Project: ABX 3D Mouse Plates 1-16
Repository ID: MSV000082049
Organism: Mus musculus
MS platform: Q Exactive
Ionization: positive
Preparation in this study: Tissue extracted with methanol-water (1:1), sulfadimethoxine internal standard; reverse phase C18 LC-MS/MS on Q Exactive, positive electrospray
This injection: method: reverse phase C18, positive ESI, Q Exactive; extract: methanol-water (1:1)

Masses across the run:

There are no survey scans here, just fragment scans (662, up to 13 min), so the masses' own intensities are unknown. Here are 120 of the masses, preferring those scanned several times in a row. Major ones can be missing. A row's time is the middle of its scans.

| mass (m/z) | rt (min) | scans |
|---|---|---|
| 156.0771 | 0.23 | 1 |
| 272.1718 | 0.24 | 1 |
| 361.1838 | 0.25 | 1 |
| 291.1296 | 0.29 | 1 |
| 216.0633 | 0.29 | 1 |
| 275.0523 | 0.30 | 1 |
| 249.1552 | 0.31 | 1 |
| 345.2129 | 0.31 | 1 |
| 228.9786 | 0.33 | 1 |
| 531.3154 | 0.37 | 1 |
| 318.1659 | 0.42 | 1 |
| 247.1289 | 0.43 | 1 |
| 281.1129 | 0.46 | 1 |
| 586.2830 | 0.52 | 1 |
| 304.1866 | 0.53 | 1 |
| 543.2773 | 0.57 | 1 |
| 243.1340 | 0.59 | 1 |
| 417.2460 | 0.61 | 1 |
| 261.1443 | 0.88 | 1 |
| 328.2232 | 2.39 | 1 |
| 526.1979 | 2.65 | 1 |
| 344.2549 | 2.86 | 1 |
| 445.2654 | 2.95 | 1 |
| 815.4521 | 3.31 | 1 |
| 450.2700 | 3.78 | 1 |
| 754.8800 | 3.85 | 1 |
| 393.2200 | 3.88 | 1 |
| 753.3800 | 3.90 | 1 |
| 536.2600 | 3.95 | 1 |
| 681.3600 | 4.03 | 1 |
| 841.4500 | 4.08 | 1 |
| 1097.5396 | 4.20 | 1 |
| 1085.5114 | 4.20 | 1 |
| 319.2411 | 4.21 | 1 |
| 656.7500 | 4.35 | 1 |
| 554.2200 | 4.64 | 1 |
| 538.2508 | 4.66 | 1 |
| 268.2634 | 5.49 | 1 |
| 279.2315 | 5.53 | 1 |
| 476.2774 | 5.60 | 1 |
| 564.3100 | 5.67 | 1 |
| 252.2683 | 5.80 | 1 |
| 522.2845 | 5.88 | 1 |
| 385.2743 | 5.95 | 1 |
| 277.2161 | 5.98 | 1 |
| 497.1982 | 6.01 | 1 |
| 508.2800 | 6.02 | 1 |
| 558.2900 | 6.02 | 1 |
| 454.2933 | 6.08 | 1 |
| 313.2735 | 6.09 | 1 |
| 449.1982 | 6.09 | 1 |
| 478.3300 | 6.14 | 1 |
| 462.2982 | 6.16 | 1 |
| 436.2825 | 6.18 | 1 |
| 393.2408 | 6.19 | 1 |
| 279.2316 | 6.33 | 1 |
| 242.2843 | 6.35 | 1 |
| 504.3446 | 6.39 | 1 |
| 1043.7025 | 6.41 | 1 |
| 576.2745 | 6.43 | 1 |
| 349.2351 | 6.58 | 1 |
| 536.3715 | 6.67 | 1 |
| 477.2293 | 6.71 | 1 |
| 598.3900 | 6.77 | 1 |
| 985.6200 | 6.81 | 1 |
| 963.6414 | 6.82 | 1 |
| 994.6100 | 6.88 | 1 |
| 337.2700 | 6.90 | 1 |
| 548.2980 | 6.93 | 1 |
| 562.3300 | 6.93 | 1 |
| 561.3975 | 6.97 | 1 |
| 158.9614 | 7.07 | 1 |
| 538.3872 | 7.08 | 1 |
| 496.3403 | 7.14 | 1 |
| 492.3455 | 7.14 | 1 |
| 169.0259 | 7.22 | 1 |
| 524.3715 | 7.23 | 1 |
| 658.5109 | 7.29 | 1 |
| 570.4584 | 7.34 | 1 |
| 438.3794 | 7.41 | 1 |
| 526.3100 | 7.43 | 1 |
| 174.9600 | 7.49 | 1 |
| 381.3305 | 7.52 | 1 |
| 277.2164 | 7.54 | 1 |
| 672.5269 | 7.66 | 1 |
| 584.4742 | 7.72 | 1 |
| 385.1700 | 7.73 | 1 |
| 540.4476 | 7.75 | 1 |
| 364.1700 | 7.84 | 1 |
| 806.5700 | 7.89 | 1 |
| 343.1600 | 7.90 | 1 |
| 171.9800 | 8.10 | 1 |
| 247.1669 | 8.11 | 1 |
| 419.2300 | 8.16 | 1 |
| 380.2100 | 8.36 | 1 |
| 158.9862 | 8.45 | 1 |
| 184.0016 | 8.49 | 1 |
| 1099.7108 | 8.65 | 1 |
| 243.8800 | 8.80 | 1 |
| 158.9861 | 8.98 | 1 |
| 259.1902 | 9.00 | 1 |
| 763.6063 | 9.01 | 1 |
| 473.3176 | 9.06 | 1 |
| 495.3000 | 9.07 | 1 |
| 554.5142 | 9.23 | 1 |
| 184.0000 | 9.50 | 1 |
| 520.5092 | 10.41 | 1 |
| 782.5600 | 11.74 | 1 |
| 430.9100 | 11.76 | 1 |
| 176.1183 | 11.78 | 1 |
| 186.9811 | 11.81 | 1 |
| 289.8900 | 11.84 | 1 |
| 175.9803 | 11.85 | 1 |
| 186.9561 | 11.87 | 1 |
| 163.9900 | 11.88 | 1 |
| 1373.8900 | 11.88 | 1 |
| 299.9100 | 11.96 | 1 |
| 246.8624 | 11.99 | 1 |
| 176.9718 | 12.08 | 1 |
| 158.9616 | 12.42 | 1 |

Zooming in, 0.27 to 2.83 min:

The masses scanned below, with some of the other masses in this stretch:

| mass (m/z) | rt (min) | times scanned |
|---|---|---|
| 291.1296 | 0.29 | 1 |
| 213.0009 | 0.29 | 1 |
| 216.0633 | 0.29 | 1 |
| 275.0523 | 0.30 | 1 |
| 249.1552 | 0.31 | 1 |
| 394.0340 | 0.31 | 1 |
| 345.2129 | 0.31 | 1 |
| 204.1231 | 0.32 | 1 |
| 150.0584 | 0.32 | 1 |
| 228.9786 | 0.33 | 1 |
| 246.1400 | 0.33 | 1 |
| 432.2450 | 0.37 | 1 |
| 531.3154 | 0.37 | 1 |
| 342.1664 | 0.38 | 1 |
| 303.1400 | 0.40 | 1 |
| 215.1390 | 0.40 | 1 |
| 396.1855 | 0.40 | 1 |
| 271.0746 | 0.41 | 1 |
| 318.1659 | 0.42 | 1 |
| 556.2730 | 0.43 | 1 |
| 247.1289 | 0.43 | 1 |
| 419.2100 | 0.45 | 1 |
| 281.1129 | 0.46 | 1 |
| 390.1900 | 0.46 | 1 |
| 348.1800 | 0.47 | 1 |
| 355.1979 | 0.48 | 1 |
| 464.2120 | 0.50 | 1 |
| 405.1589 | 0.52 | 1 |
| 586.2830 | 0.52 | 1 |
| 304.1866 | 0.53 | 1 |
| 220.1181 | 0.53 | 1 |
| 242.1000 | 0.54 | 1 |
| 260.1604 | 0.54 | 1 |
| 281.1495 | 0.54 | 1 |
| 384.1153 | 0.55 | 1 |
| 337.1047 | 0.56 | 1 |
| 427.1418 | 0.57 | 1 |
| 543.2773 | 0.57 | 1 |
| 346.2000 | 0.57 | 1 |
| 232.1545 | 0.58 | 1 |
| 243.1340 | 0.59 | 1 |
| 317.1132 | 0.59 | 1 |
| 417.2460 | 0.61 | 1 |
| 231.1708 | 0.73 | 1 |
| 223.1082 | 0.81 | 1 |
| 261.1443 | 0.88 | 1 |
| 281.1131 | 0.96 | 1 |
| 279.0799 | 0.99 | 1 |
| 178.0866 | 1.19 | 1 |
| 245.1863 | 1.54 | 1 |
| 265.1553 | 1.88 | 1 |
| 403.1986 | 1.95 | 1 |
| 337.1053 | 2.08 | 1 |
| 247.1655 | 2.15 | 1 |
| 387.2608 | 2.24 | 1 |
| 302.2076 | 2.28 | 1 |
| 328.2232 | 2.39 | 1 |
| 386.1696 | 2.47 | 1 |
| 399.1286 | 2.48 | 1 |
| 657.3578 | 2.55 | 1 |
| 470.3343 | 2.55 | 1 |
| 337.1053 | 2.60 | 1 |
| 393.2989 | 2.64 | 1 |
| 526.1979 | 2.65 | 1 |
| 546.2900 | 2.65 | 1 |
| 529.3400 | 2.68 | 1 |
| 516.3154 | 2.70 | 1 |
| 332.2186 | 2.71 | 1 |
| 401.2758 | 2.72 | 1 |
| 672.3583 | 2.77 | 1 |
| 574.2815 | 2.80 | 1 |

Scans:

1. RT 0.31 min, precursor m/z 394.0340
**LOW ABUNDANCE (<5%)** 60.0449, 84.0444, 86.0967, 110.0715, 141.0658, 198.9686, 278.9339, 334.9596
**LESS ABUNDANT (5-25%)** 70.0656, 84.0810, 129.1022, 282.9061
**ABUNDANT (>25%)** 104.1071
Fragments with one fitting formula: 129.1022 C6H13N2O+, 104.1071 C5H14NO+, 84.0810 C5H10N+, 70.0656 C4H8N+. Possible markers: 104.1071 (choline).

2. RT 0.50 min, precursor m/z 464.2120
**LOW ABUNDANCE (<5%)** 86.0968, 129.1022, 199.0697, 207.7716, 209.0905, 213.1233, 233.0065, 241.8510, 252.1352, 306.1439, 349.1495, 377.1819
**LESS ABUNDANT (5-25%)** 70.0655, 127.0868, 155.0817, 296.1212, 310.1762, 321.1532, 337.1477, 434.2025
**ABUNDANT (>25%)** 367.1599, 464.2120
C19H31N5NaO7+; most likely C19H31N5O7 as [M+Na]+. No structure assigned. Estimated probability 0.89. Likely class: Polypeptides.
Possible structures for C19H31N5O7 [M+Na]+ (probability):
CC(NC(=O)C1CCCN1C(=O)C(C)NC(=O)C(N)CO)C(=O)N1CCCC1C(=O)O (in silico), p=0.21
not listed, p=0.79
Peak assignments:
464.2120 C19H31N5NaO7+ (precursor)
434.2025 C18H29N5NaO6+ (CH2O lost)
377.1819 C18H25N4O5+
367.1599 C14H24N4NaO6+ (C5H7NO lost)
349.1495 C14H22N4NaO5+
337.1477 C13H22N4NaO5+
321.1532 C13H22N4NaO4+
310.1762 C15H24N3O4+
252.1352 C12H18N3O3+
213.1233 C10H17N2O3+
209.0905 C8H14N2NaO3+
199.0697 C6H12N2NaO4+
155.0817 C7H11N2O2+
129.1022 C6H13N2O+
127.0868 C6H11N2O+
86.0968 C5H12N+
70.0655 C4H8N+

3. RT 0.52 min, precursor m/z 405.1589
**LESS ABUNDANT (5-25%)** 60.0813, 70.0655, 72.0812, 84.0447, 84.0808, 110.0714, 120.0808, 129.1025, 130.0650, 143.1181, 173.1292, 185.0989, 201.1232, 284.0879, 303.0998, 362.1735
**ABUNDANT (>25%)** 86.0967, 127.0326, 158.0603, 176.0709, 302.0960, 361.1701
Losses from the precursor: CO2 to 361.1701. Ranked ion formulas (unconfirmed): C19H25N4O4S+, score 0.63. Top candidate: [M+H]+ of C19H24N4O4S. Assuming C19H25N4O4S+: assigned ions: 361.1701 C18H25N4O2S+, 302.0960 C15H16N3O2S+, 201.1232 C9H17N2O3+, 185.0989 C10H17OS+, 176.0709 C10H10NO2+, 173.1292 C8H17N2O2+, 158.0603 C10H8NO+, 143.1181 C7H15N2O+, 130.0650 C9H8N+, 129.1025 C6H13N2O+, 127.0326 C5H7N2S+, 120.0808 C8H10N+, 110.0714 C5H8N3+, 86.0967 C5H12N+, 84.0808 C5H10N+, 84.0447 C4H6NO+, 72.0812 C4H10N+, 70.0655 C4H8N+, 60.0813 C3H10N+.

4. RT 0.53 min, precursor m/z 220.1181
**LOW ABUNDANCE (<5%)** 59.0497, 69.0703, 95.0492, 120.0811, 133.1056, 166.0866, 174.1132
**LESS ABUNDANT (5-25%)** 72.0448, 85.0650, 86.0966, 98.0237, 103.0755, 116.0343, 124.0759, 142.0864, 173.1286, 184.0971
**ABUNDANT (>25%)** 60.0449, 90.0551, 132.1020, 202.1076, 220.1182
C9H17NO5, [M+H]+: pantothenic acid or an isomer (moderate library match). CC(C)(CO)C(O)C(=O)NCCC(=O)O.
Peak assignments:
220.1182 C9H18NO5+ (precursor)
202.1076 C9H16NO4+ (H2O lost)
184.0971 C9H14NO3+ (2 H2O lost)
174.1132 C8H16NO3+ (CH2O2 lost)
166.0866 C9H12NO2+ (3 H2O lost)
142.0864 C7H12NO2+ (C2H6O3 lost)
124.0759 C7H10NO+
116.0343 C4H6NO3+
103.0755 C5H11O2+
98.0237 C4H4NO2+
95.0492 C6H7O+
90.0551 C3H8NO2+
86.0966 C5H12N+
85.0650 C5H9O+
72.0448 C3H6NO+
69.0703 C5H9+
59.0497 C3H7O+

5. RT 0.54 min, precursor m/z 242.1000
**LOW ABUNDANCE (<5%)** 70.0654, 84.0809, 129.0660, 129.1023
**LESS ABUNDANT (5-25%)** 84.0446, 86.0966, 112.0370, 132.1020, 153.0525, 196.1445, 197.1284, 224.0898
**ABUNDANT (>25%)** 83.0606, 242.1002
Comes out with scan 4, and the two masses fit one molecule, C9H17NO5, as [M+H]+ there and [M+Na]+ here. That would make the ion C9H17NNaO5+.
Peak assignments:
242.1002 C9H17NNaO5+ (precursor)
224.0898 C9H15NNaO4+ (H2O lost)
153.0525 C6H10NaO3+ (C3H7NO2 lost)
132.1020 C6H14NO2+
112.0370 C3H7NNaO2+
86.0966 C5H12N+
84.0809 C5H10N+
84.0446 C4H6NO+
70.0654 C4H8N+

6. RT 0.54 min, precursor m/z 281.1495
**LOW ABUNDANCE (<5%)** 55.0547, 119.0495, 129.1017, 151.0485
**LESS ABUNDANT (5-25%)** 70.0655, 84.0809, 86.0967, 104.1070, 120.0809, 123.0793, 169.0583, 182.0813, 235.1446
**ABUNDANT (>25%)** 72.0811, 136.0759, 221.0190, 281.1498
Likely Val-Tyr, CC(C)C(N)C(=O)NC(Cc1ccc(O)cc1)C(=O)O or a close isomer (C14H20N2O4, [M+H]+). Estimated probability 0.83.
Peak assignments:
281.1498 C14H21N2O4+ (precursor)
235.1446 C13H19N2O2+ (CH2O2 lost)
182.0813 C9H12NO3+ (C5H9NO lost)
136.0759 C8H10NO+
120.0809 C8H10N+
104.1070 C5H14NO+
86.0967 C5H12N+
84.0809 C5H10N+
72.0811 C4H10N+
70.0655 C4H8N+

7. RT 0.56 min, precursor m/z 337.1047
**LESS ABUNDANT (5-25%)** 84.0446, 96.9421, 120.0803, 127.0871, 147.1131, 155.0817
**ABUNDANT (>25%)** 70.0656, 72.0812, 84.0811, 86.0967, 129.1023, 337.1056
Fragments with one fitting formula: 155.0817 C7H11N2O2+, 147.1131 C6H15N2O2+, 129.1023 C6H13N2O+, 127.0871 C6H11N2O+, 86.0967 C5H12N+, 84.0811 C5H10N+, 84.0446 C4H6NO+, 72.0812 C4H10N+, 70.0656 C4H8N+. Possible markers: 86.0967 (leucine or isoleucine immonium), 84.0811 (lysine or pipecolate immonium), 84.0446 (glutamate or glutamine fragment). Ranked ion formulas (unconfirmed): C16H13N6O3+, score 0.19.

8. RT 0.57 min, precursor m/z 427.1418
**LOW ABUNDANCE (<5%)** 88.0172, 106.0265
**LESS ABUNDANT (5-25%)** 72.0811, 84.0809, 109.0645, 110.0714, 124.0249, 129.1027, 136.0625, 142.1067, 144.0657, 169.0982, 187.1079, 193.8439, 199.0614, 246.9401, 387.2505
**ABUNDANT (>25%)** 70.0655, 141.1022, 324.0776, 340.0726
Fragments with one fitting formula: 144.0657 C6H10NO3+, 141.1022 C7H13N2O+, 129.1027 C6H13N2O+, 110.0714 C5H8N3+, 84.0809 C5H10N+, 72.0811 C4H10N+, 70.0655 C4H8N+. Possible markers: 84.0809 (lysine or pipecolate immonium), 70.0655 (proline immonium).

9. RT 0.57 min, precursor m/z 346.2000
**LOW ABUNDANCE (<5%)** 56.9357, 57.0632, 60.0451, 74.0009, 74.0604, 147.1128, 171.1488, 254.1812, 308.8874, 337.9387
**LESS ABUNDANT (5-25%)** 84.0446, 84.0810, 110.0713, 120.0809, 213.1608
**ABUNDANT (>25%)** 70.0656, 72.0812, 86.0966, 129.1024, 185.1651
Fragments with one fitting formula: 129.1024 C6H13N2O+, 120.0809 C8H10N+, 110.0713 C5H8N3+, 86.0966 C5H12N+, 84.0810 C5H10N+, 84.0446 C4H6NO+, 72.0812 C4H10N+, 70.0656 C4H8N+. Possible markers: 86.0966 (leucine or isoleucine immonium), 84.0810 (lysine or pipecolate immonium), 70.0656 (proline immonium).

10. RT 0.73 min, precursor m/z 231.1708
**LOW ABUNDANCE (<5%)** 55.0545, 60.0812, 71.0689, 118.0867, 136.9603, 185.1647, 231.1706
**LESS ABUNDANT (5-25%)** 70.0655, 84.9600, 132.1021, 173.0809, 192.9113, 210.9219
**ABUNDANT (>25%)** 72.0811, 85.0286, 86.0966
C11H23N2O3+; most likely C11H22N2O3 as [M+H]+. No structure assigned. Estimated probability 0.99.
Possible structures for C11H22N2O3 [M+H]+ (probability):
Valylleucine, CC(C)CC(NC(=O)C(N)C(C)C)C(=O)O, p=0.18
ValylIsoleucine, CCC(C)C(NC(=O)C(N)C(C)C)C(=O)O, p=0.08
not listed, p=0.74
Peak assignments:
231.1706 C11H23N2O3+ (precursor)
132.1021 C6H14NO2+ (C5H9NO lost)
86.0966 C5H12N+
85.0286 C4H5O2+
72.0811 C4H10N+
70.0655 C4H8N+
60.0812 C3H10N+

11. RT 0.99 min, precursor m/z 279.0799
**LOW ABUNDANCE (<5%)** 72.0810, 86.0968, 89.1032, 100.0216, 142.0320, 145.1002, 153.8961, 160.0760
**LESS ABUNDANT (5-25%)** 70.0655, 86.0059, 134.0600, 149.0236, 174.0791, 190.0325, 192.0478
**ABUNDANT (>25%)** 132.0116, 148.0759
[M+H]+ of C13H14N2O3S; best candidate, uncertain: O=C(O)C1CSC(Cc2c[nH]c3ccc(O)cc23)N1. Estimated probability 0.69. Likely class: Carboxylic acids and derivatives.
Possible structures for C13H14N2O3S [M+H]+ (probability):
O=C(O)C1CSC(Cc2c[nH]c3ccc(O)cc23)N1, p=0.69
not listed, p=0.31
Peak assignments:
192.0478 C10H10NOS+ (C3H5NO2 lost)
190.0325 C10H8NOS+ (C3H7NO2 lost)
149.0236 C8H5O3+
148.0759 C9H10NO+
134.0600 C8H8NO+
132.0116 C4H6NO2S+
86.0059 C3H4NS+
72.0810 C4H10N+
70.0655 C4H8N+

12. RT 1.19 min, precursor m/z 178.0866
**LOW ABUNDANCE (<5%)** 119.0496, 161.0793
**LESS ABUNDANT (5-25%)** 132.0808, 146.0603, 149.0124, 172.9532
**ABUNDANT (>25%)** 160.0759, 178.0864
[M+H]+ of C10H11NO2, probably 5-Hydroxytryptophol, OCCc1c[nH]c2ccc(O)cc12. Estimated probability 0.80. Likely class: Indoles and derivatives.
Possible structures for C10H11NO2 [M+H]+ (probability):
5-Hydroxytryptophol, OCCc1c[nH]c2ccc(O)cc12, p=0.80
not listed, p=0.20
Peak assignments:
178.0864 C10H12NO2+ (precursor)
160.0759 C10H10NO+ (H2O lost)
146.0603 C9H8NO+ (CH4O lost)
132.0808 C9H10N+ (CH2O2 lost)
119.0496 C8H7O+ (C2H5NO lost)

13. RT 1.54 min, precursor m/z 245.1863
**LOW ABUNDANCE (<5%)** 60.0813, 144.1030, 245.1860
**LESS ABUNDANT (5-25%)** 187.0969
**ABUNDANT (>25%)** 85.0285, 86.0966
Tentatively Leucylleucine, CC(C)CC(N)C(=O)NC(CC(C)C)C(=O)O or a related isomer (C12H24N2O3, [M+H]+). Estimated probability 0.55.
Peak assignments:
245.1860 C12H25N2O3+ (precursor)
86.0966 C5H12N+
85.0285 C4H5O2+

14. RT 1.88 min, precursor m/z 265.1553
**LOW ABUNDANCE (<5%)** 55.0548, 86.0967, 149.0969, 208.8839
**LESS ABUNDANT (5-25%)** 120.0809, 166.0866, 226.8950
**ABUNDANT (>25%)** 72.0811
Likely Valylphenylalanine, CC(C)C(N)C(=O)NC(Cc1ccccc1)C(=O)O or a close isomer (C14H20N2O3, [M+H]+). Estimated probability 0.76.
Peak assignments:
166.0866 C9H12NO2+ (C5H9NO lost)
120.0809 C8H10N+
72.0811 C4H10N+
55.0548 C4H7+

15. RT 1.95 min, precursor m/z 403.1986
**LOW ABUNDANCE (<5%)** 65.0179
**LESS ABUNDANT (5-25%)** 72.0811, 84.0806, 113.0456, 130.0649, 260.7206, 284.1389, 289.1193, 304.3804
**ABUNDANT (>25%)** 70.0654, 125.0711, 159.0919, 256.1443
Tentatively CC(O)C(NC(=O)C(Cc1c[nH]c2ccccc12)NC(=O)C1CCCN1)C(=O)O or a related isomer (C20H26N4O5, [M+H]+). Estimated probability 0.65. Likely class: Carboxylic acids and derivatives.
Peak assignments:
289.1193 C15H17N2O4+
284.1389 C16H18N3O2+
256.1443 C15H18N3O+
159.0919 C10H11N2+
130.0649 C9H8N+
125.0711 C6H9N2O+
84.0806 C5H10N+
72.0811 C4H10N+
70.0654 C4H8N+

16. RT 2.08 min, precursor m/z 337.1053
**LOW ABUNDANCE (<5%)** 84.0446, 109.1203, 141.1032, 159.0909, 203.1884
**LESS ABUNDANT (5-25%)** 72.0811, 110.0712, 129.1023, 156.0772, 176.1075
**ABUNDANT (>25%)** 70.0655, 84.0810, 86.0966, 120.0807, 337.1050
Fragments with one fitting formula: 156.0772 C6H10N3O2+, 129.1023 C6H13N2O+, 120.0807 C8H10N+, 110.0712 C5H8N3+, 86.0966 C5H12N+, 84.0810 C5H10N+, 84.0446 C4H6NO+, 72.0811 C4H10N+, 70.0655 C4H8N+. Possible markers: 120.0807 (phenylalanine immonium), 110.0712 (histidine immonium), 86.0966 (leucine or isoleucine immonium).

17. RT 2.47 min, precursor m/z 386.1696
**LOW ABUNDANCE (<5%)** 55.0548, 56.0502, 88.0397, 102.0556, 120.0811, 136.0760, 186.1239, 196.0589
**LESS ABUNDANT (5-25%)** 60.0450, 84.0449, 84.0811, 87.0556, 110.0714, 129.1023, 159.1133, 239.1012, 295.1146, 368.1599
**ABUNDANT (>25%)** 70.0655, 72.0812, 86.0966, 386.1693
Losses from the precursor: H2O to 368.1599. Fragments with one fitting formula: 159.1133 C7H15N2O2+, 136.0760 C8H10NO+, 129.1023 C6H13N2O+, 120.0811 C8H10N+, 110.0714 C5H8N3+, 102.0556 C4H8NO2+, 88.0397 C3H6NO2+, 87.0556 C3H7N2O+, 86.0966 C5H12N+, 84.0811 C5H10N+, 84.0449 C4H6NO+, 72.0812 C4H10N+, 70.0655 C4H8N+, 60.0450 C2H6NO+, 56.0502 C3H6N+, 55.0548 C4H7+. Possible markers: 110.0714 (histidine immonium), 86.0966 (leucine or isoleucine immonium), 84.0811 (lysine or pipecolate immonium).

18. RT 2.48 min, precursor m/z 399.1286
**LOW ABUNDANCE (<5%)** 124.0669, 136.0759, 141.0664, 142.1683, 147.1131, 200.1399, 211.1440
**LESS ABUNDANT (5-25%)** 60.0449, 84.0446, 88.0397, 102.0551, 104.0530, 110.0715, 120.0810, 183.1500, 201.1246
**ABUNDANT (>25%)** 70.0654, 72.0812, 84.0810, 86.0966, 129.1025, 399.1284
[M+Na]+ of C17H20N4O6, probably Riboflavin, Cc1cc2nc3c(=O)[nH]c(=O)nc-3n(CC(O)C(O)C(O)CO)c2cc1C. Estimated probability 0.80. Likely class: Pteridines and derivatives.
Possible structures for C17H20N4O6 [M+Na]+ (probability):
Riboflavin, Cc1cc2nc3c(=O)[nH]c(=O)nc-3n(CC(O)C(O)C(O)CO)c2cc1C, p=0.80
not listed, p=0.20
Peak assignments:
399.1284 C17H20N4NaO6+ (precursor)
147.1131 C6H15N2O2+
141.0664 C6H9N2O2+
136.0759 C8H10NO+
129.1025 C6H13N2O+
120.0810 C8H10N+
110.0715 C5H8N3+
102.0551 C4H8NO2+
88.0397 C3H6NO2+
86.0966 C5H12N+
84.0810 C5H10N+
84.0446 C4H6NO+
72.0812 C4H10N+
70.0654 C4H8N+
60.0449 C2H6NO+

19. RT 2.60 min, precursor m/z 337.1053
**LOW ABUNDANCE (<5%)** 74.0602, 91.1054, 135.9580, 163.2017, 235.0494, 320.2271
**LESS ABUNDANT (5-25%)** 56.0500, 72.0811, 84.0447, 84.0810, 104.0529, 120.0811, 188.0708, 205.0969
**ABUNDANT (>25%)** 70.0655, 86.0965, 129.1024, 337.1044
Fragments with one fitting formula: 129.1024 C6H13N2O+, 120.0811 C8H10N+, 86.0965 C5H12N+, 84.0810 C5H10N+, 84.0447 C4H6NO+, 74.0602 C3H8NO+, 72.0811 C4H10N+, 70.0655 C4H8N+, 56.0500 C3H6N+. Possible markers: 120.0811 (phenylalanine immonium), 86.0965 (leucine or isoleucine immonium), 84.0810 (lysine or pipecolate immonium). Ranked ion formulas (unconfirmed): C12H21N2O7S+, score 0.10.

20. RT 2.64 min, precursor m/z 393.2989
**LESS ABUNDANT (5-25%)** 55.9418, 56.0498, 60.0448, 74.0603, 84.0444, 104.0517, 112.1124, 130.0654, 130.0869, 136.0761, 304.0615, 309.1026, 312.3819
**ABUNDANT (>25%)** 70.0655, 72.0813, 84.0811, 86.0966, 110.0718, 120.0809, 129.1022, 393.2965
Fragments with one fitting formula: 136.0761 C8H10NO+, 130.0869 C6H12NO2+, 130.0654 C9H8N+, 129.1022 C6H13N2O+, 120.0809 C8H10N+, 112.1124 C7H14N+, 110.0718 C5H8N3+, 86.0966 C5H12N+, 84.0811 C5H10N+, 84.0444 C4H6NO+, 74.0603 C3H8NO+, 72.0813 C4H10N+, 70.0655 C4H8N+, 60.0448 C2H6NO+, 56.0498 C3H6N+. Possible markers: 120.0809 (phenylalanine immonium), 110.0718 (histidine immonium), 86.0966 (leucine or isoleucine immonium).

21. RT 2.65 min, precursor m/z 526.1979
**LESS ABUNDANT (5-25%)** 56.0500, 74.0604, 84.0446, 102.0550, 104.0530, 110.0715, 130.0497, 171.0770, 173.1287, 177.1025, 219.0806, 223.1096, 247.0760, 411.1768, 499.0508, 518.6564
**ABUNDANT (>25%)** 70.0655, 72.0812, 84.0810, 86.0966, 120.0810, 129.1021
Fragments with one fitting formula: 173.1287 C8H17N2O2+, 171.0770 C7H11N2O3+, 130.0497 C5H8NO3+, 129.1021 C6H13N2O+, 120.0810 C8H10N+, 110.0715 C5H8N3+, 102.0550 C4H8NO2+, 86.0966 C5H12N+, 84.0810 C5H10N+, 84.0446 C4H6NO+, 74.0604 C3H8NO+, 72.0812 C4H10N+, 70.0655 C4H8N+, 56.0500 C3H6N+. Possible markers: 120.0810 (phenylalanine immonium), 86.0966 (leucine or isoleucine immonium), 84.0810 (lysine or pipecolate immonium). Ranked ion formulas (unconfirmed): C30H28N3O6+, score 0.39.

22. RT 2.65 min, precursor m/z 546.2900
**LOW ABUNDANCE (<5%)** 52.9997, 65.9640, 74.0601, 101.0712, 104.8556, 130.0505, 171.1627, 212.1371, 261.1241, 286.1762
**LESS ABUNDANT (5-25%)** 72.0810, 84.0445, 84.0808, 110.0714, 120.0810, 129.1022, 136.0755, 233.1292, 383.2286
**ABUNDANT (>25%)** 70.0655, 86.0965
Best ion formula, uncertain: C22H40N7O9+. A better scan would help confirm this. Estimated probability 0.53.
Peak assignments:
261.1241 C14H17N2O3+
233.1292 C13H17N2O2+
136.0755 C8H10NO+
129.1022 C6H13N2O+
120.0810 C8H10N+
110.0714 C5H8N3+
86.0965 C5H12N+
84.0808 C5H10N+
84.0445 C4H6NO+
72.0810 C4H10N+
70.0655 C4H8N+

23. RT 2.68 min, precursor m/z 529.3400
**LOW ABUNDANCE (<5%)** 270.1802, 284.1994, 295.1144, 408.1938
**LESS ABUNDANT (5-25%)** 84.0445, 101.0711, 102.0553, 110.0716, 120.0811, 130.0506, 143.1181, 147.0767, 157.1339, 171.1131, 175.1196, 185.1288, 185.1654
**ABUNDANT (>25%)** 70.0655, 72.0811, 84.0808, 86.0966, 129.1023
Fragments with one fitting formula: 171.1131 C8H15N2O2+, 157.1339 C8H17N2O+, 147.0767 C5H11N2O3+, 143.1181 C7H15N2O+, 130.0506 C5H8NO3+, 129.1023 C6H13N2O+, 120.0811 C8H10N+, 110.0716 C5H8N3+, 102.0553 C4H8NO2+, 101.0711 C4H9N2O+, 86.0966 C5H12N+, 84.0808 C5H10N+, 84.0445 C4H6NO+, 72.0811 C4H10N+, 70.0655 C4H8N+. Possible markers: 110.0716 (histidine immonium), 86.0966 (leucine or isoleucine immonium), 84.0808 (lysine or pipecolate immonium).

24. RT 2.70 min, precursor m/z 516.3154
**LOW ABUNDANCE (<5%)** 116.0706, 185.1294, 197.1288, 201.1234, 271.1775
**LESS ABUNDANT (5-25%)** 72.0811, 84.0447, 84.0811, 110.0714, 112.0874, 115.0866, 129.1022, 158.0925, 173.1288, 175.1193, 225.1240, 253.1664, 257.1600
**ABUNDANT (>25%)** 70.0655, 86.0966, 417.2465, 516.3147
C22H42N7O7+; most likely C22H41N7O7 as [M+H]+. No structure assigned. Estimated probability 0.82.
Peak assignments:
516.3147 C22H42N7O7+ (precursor)
417.2465 C17H33N6O6+ (C5H9NO lost)
257.1600 C9H19N7O2+•
253.1664 C12H21N4O2+
225.1240 C11H17N2O3+
175.1193 C6H15N4O2+
173.1288 C8H17N2O2+
158.0925 C6H12N3O2+
129.1022 C6H13N2O+
115.0866 C5H11N2O+
112.0874 C5H10N3+
110.0714 C5H8N3+
86.0966 C5H12N+
84.0811 C5H10N+
84.0447 C4H6NO+
72.0811 C4H10N+
70.0655 C4H8N+

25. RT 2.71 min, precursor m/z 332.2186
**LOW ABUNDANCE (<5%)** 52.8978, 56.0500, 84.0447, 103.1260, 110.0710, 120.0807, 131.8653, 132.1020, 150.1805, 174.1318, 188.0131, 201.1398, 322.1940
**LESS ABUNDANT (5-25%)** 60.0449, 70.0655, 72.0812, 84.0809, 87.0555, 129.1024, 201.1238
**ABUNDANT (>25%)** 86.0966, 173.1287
C15H30N3O5+; most likely C15H29N3O5 as [M+H]+. No structure assigned. Estimated probability 0.96. Likely class: Carboxylic acids and derivatives.
Possible structures for C15H29N3O5 [M+H]+ (probability):
Ser-Ile-Ile, CCC(C)C(NC(=O)C(NC(=O)C(N)CO)C(C)CC)C(=O)O, p=0.16
Ser-Ile-Leu, CCC(C)C(NC(=O)C(N)CO)C(=O)NC(CC(C)C)C(=O)O, p=0.10
Ser-Leu-Leu, CC(C)CC(NC(=O)C(CC(C)C)NC(=O)C(N)CO)C(=O)O, p=0.04
Ser-Leu-Ile, CCC(C)C(NC(=O)C(CC(C)C)NC(=O)C(N)CO)C(=O)O, p=0.04
not listed, p=0.66
Peak assignments:
201.1238 C9H17N2O3+
173.1287 C8H17N2O2+
132.1020 C6H14NO2+
129.1024 C6H13N2O+
120.0807 C8H10N+
110.0710 C5H8N3+
87.0555 C3H7N2O+
86.0966 C5H12N+
84.0809 C5H10N+
72.0812 C4H10N+
70.0655 C4H8N+
60.0449 C2H6NO+

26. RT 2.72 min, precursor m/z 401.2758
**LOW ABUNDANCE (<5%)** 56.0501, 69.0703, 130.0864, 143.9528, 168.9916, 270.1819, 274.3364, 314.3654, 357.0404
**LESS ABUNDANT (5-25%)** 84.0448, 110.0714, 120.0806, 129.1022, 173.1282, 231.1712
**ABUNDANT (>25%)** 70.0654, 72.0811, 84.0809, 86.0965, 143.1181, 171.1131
Tentatively CCC(C)C(NC(=O)C(NC(=O)C(C)NC(=O)C(N)C(C)C)C(C)C)C(=O)O or a related isomer (C19H36N4O5, [M+H]+). Estimated probability 0.51.
Peak assignments:
270.1819 C13H24N3O3+
231.1712 C11H23N2O3+
173.1282 C8H17N2O2+
171.1131 C8H15N2O2+
143.1181 C7H15N2O+
129.1022 C6H13N2O+
120.0806 C8H10N+
110.0714 C5H8N3+
86.0965 C5H12N+
84.0809 C5H10N+
84.0448 C4H6NO+
72.0811 C4H10N+
70.0654 C4H8N+
56.0501 C3H6N+

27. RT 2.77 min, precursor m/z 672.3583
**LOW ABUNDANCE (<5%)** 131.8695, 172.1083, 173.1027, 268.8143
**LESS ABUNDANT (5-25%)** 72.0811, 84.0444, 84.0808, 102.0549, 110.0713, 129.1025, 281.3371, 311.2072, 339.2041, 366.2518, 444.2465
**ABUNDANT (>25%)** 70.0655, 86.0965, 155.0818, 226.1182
Best ion formula, uncertain: C29H50N7O11+. Estimated probability 0.62.
Peak assignments:
444.2465 C19H34N5O7+
339.2041 C16H27N4O4+
226.1182 C10H16N3O3+
173.1027 C6H13N4O2+
172.1083 C7H14N3O2+
155.0818 C7H11N2O2+
129.1025 C6H13N2O+
110.0713 C5H8N3+
102.0549 C4H8NO2+
86.0965 C5H12N+
84.0808 C5H10N+
84.0444 C4H6NO+
72.0811 C4H10N+
70.0655 C4H8N+

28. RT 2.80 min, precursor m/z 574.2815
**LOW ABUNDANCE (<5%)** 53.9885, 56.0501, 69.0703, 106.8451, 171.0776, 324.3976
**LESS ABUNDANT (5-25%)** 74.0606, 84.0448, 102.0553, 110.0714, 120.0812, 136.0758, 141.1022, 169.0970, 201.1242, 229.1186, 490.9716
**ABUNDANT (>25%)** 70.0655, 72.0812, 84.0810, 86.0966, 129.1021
Best ion formula, uncertain: C23H40N7O10+. A better scan would help confirm this. Estimated probability 0.71.
Peak assignments:
229.1186 C10H17N2O4+
201.1242 C9H17N2O3+
171.0776 C7H11N2O3+
169.0970 C8H13N2O2+
141.1022 C7H13N2O+
136.0758 C8H10NO+
129.1021 C6H13N2O+
120.0812 C8H10N+
110.0714 C5H8N3+
102.0553 C4H8NO2+
86.0966 C5H12N+
84.0810 C5H10N+
84.0448 C4H6NO+
74.0606 C3H8NO+
72.0812 C4H10N+
70.0655 C4H8N+
56.0501 C3H6N+

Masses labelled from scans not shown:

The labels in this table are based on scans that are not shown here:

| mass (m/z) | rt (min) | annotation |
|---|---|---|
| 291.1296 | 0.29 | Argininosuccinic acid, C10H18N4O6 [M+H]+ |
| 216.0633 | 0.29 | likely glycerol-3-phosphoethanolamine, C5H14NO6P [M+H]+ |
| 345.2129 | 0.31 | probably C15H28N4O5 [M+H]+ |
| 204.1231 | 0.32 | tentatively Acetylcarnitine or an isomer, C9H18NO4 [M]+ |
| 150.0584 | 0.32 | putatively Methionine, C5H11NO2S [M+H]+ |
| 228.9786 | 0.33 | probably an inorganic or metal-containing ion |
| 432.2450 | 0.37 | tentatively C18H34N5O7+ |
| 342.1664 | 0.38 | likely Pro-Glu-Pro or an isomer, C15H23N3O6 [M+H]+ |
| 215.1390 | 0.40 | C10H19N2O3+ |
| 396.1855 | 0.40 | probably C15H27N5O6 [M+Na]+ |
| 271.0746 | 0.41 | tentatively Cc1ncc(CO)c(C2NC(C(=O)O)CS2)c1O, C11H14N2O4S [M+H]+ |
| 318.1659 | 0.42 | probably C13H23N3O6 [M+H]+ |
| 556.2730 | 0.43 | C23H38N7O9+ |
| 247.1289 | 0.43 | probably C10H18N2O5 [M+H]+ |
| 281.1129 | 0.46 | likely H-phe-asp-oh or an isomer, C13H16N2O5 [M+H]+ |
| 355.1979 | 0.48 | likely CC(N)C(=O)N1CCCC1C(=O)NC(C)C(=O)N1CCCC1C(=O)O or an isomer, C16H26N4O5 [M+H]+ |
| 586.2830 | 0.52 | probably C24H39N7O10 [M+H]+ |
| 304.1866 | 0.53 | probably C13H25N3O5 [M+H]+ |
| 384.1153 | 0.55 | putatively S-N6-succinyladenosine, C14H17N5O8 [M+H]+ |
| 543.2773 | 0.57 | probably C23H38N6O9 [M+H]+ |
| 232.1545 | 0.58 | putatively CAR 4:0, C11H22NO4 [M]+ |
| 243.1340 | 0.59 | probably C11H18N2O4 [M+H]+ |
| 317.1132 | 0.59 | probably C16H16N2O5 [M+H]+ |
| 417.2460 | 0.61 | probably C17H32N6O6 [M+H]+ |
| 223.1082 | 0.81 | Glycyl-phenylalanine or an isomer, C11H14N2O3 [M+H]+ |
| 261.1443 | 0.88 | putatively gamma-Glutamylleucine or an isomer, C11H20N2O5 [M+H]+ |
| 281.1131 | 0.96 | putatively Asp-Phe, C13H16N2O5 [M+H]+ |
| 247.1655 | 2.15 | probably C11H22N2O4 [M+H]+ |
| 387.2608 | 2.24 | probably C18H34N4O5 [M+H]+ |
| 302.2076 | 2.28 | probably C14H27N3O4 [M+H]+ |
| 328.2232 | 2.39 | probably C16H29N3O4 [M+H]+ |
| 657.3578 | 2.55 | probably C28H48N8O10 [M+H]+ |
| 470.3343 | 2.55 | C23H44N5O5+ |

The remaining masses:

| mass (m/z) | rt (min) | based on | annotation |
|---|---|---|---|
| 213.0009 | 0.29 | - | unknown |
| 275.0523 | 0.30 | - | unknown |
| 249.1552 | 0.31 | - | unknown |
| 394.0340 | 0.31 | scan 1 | unknown |
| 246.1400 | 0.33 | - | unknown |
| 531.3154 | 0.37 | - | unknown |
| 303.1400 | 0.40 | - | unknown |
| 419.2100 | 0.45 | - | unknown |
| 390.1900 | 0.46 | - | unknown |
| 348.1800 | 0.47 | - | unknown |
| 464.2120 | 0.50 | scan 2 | probably C19H31N5O7 [M+Na]+ |
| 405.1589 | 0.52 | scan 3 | unknown |
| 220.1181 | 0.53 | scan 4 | tentatively pantothenic acid or an isomer, C9H17NO5 [M+H]+ |
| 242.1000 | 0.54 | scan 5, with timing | probably [M+Na]+ of the molecule that gives 220.1181 (tentatively pantothenic acid or an isomer) |
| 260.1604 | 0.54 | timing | probably [M+NH4]+ of the molecule that gives 243.1340 (C11H18N2O4) |
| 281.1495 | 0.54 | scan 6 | likely Val-Tyr or an isomer, C14H20N2O4 [M+H]+ |
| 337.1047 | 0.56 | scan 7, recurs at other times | unknown (perhaps background, or a peak's tail) |
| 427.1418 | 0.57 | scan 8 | unknown |
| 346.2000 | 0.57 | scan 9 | unknown |
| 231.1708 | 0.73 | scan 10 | probably C11H22N2O3 [M+H]+ |
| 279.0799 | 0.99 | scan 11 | tentatively O=C(O)C1CSC(Cc2c[nH]c3ccc(O)cc23)N1, C13H14N2O3S [M+H]+ |
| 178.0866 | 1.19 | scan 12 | likely 5-Hydroxytryptophol, C10H11NO2 [M+H]+ |
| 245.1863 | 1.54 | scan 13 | tentatively Leucylleucine or an isomer, C12H24N2O3 [M+H]+ |
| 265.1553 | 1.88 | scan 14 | likely Valylphenylalanine or an isomer, C14H20N2O3 [M+H]+ |
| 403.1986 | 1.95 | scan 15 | tentatively CC(O)C(NC(=O)C(Cc1c[nH]c2ccccc12)NC(=O)C1CCCN1)C(=O)O or an isomer, C20H26N4O5 [M+H]+ |
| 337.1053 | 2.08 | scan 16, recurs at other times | unknown (perhaps background, or a peak's tail) |
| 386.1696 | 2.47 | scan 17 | unknown |
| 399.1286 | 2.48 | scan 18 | likely Riboflavin, C17H20N4O6 [M+Na]+ |
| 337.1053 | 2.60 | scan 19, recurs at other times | unknown (perhaps background, or a peak's tail) |
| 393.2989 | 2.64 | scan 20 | unknown |
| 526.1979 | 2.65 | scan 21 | unknown |
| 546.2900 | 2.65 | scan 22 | tentatively C22H40N7O9+ |
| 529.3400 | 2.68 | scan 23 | unknown |
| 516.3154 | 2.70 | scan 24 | probably C22H41N7O7 [M+H]+ |
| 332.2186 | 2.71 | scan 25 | probably C15H29N3O5 [M+H]+ |
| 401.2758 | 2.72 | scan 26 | tentatively CCC(C)C(NC(=O)C(NC(=O)C(C)NC(=O)C(N)C(C)C)C(C)C)C(=O)O or an isomer, C19H36N4O5 [M+H]+ |
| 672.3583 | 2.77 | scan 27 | tentatively C29H50N7O11+ |
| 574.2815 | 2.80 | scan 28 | tentatively C23H40N7O10+ |

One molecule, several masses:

- At 0.53 min, 2 masses probably come from one molecule, tentatively pantothenic acid or an isomer (C9H17NO5): 220.1181 [M+H]+ and 242.1000 [M+Na]+.
- At 0.59 min, 2 masses probably come from one molecule, C11H18N2O4: 243.1340 [M+H]+ and 260.1604 [M+NH4]+.